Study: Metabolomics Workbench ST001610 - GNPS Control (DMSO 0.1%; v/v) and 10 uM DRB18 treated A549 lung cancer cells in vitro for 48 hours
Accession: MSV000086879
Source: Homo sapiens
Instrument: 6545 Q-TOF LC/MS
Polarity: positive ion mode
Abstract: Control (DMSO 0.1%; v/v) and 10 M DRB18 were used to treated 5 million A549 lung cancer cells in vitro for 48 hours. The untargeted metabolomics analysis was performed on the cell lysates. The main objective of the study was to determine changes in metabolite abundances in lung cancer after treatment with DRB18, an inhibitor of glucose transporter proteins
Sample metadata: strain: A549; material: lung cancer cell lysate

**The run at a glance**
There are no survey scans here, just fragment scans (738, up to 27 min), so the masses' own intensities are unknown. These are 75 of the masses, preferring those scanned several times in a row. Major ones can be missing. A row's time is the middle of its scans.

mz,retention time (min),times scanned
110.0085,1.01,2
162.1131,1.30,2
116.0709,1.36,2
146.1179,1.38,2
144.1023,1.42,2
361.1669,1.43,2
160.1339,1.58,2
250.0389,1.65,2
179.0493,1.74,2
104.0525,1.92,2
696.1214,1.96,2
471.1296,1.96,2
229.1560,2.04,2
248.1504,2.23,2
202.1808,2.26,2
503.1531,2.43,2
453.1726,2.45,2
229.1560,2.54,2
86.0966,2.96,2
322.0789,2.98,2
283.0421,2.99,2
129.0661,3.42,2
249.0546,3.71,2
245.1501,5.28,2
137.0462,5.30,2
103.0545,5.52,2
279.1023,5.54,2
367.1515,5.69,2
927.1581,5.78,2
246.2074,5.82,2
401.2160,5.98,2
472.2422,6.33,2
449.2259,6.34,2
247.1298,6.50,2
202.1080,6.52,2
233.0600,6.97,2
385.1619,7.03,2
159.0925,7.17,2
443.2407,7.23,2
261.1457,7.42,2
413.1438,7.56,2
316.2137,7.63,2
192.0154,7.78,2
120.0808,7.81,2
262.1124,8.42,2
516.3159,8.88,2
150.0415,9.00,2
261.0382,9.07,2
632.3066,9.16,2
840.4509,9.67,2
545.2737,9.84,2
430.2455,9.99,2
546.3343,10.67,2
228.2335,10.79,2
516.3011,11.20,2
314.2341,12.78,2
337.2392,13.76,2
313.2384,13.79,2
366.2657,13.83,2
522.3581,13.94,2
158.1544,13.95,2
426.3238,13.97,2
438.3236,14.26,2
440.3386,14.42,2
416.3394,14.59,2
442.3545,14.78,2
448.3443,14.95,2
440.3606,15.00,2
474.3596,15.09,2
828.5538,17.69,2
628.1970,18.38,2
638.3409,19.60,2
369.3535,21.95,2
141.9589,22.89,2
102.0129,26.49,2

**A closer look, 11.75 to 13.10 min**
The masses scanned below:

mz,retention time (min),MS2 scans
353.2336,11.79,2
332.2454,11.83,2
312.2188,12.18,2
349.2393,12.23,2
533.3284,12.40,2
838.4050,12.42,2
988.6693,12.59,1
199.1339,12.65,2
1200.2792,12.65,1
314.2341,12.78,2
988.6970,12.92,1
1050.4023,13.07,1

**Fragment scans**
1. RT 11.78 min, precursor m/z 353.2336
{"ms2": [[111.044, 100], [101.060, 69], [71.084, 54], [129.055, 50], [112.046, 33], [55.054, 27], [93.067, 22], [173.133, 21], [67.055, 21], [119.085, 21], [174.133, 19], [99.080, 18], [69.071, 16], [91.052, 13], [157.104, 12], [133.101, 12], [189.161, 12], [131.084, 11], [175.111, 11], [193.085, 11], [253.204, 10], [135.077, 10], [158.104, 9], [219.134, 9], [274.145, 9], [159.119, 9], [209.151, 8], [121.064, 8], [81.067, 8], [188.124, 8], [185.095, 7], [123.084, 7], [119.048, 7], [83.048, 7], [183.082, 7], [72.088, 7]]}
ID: Composition C20H33O5+; not identified further. (p = 1.00).
Candidates, with the chance of each: 6-keto-PGF1a, CCCCCC(O)C=CC1C(O)CC(O)C1CC(=O)CCCCC(=O)O as [M+H-H2O]+ (15%) | CCCCCC(O)C=CC1C(O)CC2OC(CCCCC(=O)O)=CC21 as [M+H]+ (5%) | none of these (80%)
Assigned peaks: 55.054 C4H7+ | 69.071 C5H9+ | 83.048 C5H7O+ | 99.080 C6H11O+ | 101.060 C5H9O2+ | 111.044 C6H7O2+ | 119.048 C8H7O+ | 119.085 C9H11+ | 121.064 C8H9O+ | 129.055 C6H9O3+ | 133.101 C10H13+ | 173.133 C13H17+ | 175.111 C12H15O+ | 193.085 C11H13O3+

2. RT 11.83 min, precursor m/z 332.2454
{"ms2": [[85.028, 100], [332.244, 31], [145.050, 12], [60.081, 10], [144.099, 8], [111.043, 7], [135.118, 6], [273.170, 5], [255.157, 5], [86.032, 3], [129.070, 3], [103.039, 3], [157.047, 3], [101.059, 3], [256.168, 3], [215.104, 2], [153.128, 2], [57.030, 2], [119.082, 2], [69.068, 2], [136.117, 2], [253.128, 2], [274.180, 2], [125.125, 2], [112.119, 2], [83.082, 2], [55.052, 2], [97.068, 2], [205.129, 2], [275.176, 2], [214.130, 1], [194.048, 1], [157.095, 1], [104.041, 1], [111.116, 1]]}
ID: Fragments are those of a acylcarnitine. Mass fits CAR 10:0;O, C17H33NO5, as [M+H]+.
Assigned peaks: 60.081 C3H10N+ | 85.028 C4H5O2+ | 145.050 C6H9O4+ | 273.170 C14H25O5+ loss of C3H9N | 332.244 precursor

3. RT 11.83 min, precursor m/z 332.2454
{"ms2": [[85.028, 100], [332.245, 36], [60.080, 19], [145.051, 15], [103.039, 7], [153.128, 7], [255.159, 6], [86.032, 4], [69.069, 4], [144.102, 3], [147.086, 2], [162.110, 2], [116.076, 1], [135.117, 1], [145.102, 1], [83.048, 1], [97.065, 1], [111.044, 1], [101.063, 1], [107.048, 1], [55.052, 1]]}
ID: Level 3: CAR 10:0;O | C17H33NO5 | [M+H]+.
Assigned peaks: 60.080 C3H10N+ | 85.028 C4H5O2+ | 103.039 C4H7O3+ | 255.159 C14H23O4+ | 332.245 precursor

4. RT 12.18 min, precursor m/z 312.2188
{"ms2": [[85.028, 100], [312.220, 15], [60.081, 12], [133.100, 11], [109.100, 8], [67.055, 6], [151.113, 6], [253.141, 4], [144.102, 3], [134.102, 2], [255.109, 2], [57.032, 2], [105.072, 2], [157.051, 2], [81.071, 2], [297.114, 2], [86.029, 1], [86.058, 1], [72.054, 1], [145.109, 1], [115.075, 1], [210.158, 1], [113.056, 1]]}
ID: [M+H]+ of CAR 10:2, C17H29NO4 (rule-based lipid annotation).
Assigned peaks: 60.081 C3H10N+ | 67.055 C5H7+ | 85.028 C4H5O2+ | 109.100 C8H13+ | 133.100 C10H13+ | 312.220 precursor

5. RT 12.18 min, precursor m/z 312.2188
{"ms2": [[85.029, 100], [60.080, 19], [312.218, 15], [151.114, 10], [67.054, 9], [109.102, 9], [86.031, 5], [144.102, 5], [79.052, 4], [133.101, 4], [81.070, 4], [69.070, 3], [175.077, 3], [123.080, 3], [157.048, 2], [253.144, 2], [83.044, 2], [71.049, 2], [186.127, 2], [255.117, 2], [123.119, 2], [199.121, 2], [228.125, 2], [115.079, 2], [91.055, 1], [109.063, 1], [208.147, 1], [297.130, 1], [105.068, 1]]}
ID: [M+H]+ of CAR 10:2, C17H29NO4 (rule-based lipid annotation).
Assigned peaks: 60.080 C3H10N+ | 67.054 C5H7+ | 85.029 C4H5O2+ | 109.102 C8H13+ | 133.101 C10H13+ | 144.102 C7H14NO2+ | 312.218 precursor

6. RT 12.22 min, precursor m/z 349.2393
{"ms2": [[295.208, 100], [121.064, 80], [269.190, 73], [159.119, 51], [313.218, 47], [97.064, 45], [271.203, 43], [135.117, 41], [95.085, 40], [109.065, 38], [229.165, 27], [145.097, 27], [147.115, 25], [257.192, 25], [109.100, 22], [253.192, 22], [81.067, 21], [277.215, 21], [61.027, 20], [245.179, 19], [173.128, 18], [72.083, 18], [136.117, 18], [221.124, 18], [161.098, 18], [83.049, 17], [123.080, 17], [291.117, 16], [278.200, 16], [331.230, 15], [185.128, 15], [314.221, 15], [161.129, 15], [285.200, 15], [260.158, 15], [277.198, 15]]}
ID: Composition C21H33O4+; not identified further.

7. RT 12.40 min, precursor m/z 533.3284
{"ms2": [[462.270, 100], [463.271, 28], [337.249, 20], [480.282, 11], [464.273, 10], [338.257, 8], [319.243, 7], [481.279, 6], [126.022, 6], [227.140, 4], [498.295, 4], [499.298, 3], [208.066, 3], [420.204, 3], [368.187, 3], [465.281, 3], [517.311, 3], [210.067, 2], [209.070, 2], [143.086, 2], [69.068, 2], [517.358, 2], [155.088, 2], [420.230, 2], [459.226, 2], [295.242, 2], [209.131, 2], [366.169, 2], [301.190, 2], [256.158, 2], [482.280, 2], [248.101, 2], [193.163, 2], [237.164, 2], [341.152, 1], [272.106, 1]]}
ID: Composition C26H49N2O7S+; not identified further.

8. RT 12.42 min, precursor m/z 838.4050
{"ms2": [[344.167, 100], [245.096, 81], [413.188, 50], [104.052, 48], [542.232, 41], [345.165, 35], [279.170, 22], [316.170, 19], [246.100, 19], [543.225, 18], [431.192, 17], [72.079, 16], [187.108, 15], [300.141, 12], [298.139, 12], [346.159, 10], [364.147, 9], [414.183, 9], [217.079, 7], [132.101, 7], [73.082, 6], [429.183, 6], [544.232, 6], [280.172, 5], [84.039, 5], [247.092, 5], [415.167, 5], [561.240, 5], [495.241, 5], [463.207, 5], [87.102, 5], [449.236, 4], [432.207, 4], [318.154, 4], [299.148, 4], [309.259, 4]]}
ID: Ion formula probably C38H60N7O12S+. (p = 0.69).
Assigned peaks: 104.052 C4H10NS+ | 187.108 C8H15N2O3+ | 217.079 C12H13N2S+ | 247.092 C9H15N2O6+ | 279.170 C15H23N2O3+ | 298.139 C13H20N3O5+

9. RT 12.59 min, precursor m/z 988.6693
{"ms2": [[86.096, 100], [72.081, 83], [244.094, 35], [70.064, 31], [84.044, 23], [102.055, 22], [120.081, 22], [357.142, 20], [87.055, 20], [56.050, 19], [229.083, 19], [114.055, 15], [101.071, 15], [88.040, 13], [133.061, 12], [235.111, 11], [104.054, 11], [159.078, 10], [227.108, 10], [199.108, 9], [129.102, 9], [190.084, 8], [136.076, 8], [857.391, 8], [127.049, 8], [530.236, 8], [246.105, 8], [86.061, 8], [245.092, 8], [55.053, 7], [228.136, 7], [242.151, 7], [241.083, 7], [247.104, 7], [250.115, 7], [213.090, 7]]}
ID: By mass alone: 136.076 C8H10NO+, 129.102 C6H13N2O+, 120.081 C8H10N+, 114.055 C5H8NO2+, 102.055 C4H8NO2+, 101.071 C4H9N2O+, 88.040 C3H6NO2+, 87.055 C3H7N2O+, 86.096 C5H12N+, 84.044 C4H6NO+, 72.081 C4H10N+, 70.064 C4H8N+, 56.050 C3H6N+, 55.053 C4H7+. No formula scored well. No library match.

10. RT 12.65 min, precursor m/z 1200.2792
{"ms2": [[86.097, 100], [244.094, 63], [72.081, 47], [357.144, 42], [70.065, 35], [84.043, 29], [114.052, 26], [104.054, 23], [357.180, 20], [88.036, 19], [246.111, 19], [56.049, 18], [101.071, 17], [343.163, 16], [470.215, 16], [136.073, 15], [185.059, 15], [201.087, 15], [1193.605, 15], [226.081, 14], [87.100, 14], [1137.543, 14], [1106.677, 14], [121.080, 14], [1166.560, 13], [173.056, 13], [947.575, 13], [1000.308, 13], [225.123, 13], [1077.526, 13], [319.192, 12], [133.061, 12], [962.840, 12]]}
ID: By mass alone: 173.056 C6H9N2O4+, 101.071 C4H9N2O+, 86.097 C5H12N+, 72.081 C4H10N+, 70.065 C4H8N+. No formula scored well. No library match.

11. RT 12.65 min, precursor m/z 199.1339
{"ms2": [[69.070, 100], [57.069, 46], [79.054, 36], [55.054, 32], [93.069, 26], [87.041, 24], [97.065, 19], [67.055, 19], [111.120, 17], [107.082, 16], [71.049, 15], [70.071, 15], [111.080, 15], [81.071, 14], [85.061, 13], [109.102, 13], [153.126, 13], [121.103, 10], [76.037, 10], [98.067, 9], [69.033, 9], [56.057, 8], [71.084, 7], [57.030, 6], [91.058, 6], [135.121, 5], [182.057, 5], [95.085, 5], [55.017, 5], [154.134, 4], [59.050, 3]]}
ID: Composition C11H19O3+; not identified further. (p = 1.00).
Assigned peaks: 55.054 C4H7+ | 57.069 C4H9+ | 67.055 C5H7+ | 69.033 C4H5O+ | 69.070 C5H9+ | 71.049 C4H7O+ | 79.054 C6H7+ | 81.071 C6H9+ | 93.069 C7H9+ | 95.085 C7H11+ | 97.065 C6H9O+ | 111.080 C7H11O+ loss of C4H8O2

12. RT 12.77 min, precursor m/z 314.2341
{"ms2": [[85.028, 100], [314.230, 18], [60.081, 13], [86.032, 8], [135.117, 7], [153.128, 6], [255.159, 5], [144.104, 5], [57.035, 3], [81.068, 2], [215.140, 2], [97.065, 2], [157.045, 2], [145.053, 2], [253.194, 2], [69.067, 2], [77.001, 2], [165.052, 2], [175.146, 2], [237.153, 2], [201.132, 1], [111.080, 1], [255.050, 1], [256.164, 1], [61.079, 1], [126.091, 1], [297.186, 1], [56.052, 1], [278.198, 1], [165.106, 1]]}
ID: [M+H]+ of CAR 10:1, C17H31NO4 (rule-based lipid annotation).
Assigned peaks: 60.081 C3H10N+ | 85.028 C4H5O2+ | 135.117 C10H15+ | 153.128 C10H17O+ | 255.159 C14H23O4+ loss of C3H9N | 314.230 precursor

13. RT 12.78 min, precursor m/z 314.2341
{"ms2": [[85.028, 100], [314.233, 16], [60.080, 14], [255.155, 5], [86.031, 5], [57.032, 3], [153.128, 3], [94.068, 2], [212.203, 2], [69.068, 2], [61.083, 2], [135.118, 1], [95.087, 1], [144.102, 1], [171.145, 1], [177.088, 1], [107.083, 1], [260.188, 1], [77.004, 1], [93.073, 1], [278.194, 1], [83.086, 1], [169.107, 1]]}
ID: By mass alone: 85.028 C4H5O2+. Candidate ion formulas, none certain: C17H32NO4+ 0.32. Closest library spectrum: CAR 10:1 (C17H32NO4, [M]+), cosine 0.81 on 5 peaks; too weak to name it.

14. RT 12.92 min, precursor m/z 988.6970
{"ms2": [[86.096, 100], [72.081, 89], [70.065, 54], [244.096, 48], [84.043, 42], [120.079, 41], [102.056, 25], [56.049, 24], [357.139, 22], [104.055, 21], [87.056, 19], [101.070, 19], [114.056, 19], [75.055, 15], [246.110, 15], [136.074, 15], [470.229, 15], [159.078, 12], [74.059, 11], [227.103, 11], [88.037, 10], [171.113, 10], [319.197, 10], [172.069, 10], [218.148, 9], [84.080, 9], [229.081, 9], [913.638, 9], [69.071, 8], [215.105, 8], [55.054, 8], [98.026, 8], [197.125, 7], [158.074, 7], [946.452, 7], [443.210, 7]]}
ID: By mass alone: 171.113 C8H15N2O2+, 102.056 C4H8NO2+, 101.070 C4H9N2O+, 87.056 C3H7N2O+, 86.096 C5H12N+, 84.080 C5H10N+, 75.055 C2H7N2O+, 74.059 C3H8NO+, 72.081 C4H10N+, 70.065 C4H8N+, 56.049 C3H6N+, 55.054 C4H7+. No formula scored well. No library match.

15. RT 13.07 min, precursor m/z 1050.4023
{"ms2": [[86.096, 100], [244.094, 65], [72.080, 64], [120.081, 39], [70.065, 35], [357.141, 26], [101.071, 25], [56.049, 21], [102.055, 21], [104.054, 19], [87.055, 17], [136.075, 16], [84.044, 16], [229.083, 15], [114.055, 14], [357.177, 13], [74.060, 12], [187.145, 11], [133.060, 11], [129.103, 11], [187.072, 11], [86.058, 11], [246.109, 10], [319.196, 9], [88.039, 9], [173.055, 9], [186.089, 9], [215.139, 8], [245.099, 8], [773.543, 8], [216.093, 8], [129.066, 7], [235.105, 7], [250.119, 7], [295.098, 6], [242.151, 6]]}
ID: By mass alone: 173.055 C6H9N2O4+, 129.103 C6H13N2O+, 120.081 C8H10N+, 114.055 C5H8NO2+, 102.055 C4H8NO2+, 101.071 C4H9N2O+, 88.039 C3H6NO2+, 87.055 C3H7N2O+, 86.096 C5H12N+, 84.044 C4H6NO+, 74.060 C3H8NO+, 72.080 C4H10N+, 70.065 C4H8N+, 56.049 C3H6N+. No formula scored well. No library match.

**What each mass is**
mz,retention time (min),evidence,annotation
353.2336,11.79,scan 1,C20H33O5+
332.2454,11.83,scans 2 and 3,"CAR 10:0;O, C17H33NO5 [M+H]+"
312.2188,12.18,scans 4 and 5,"CAR 10:2, C17H29NO4 [M+H]+"
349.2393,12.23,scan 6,probably C21H33O4+
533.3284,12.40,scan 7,probably C26H49N2O7S+
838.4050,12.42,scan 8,tentatively C38H60N7O12S+
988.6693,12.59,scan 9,unassigned
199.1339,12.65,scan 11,C11H19O3+
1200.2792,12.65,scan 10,unassigned
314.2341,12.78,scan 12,"CAR 10:1, C17H31NO4 [M+H]+"
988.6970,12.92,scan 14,unassigned
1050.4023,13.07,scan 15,unassigned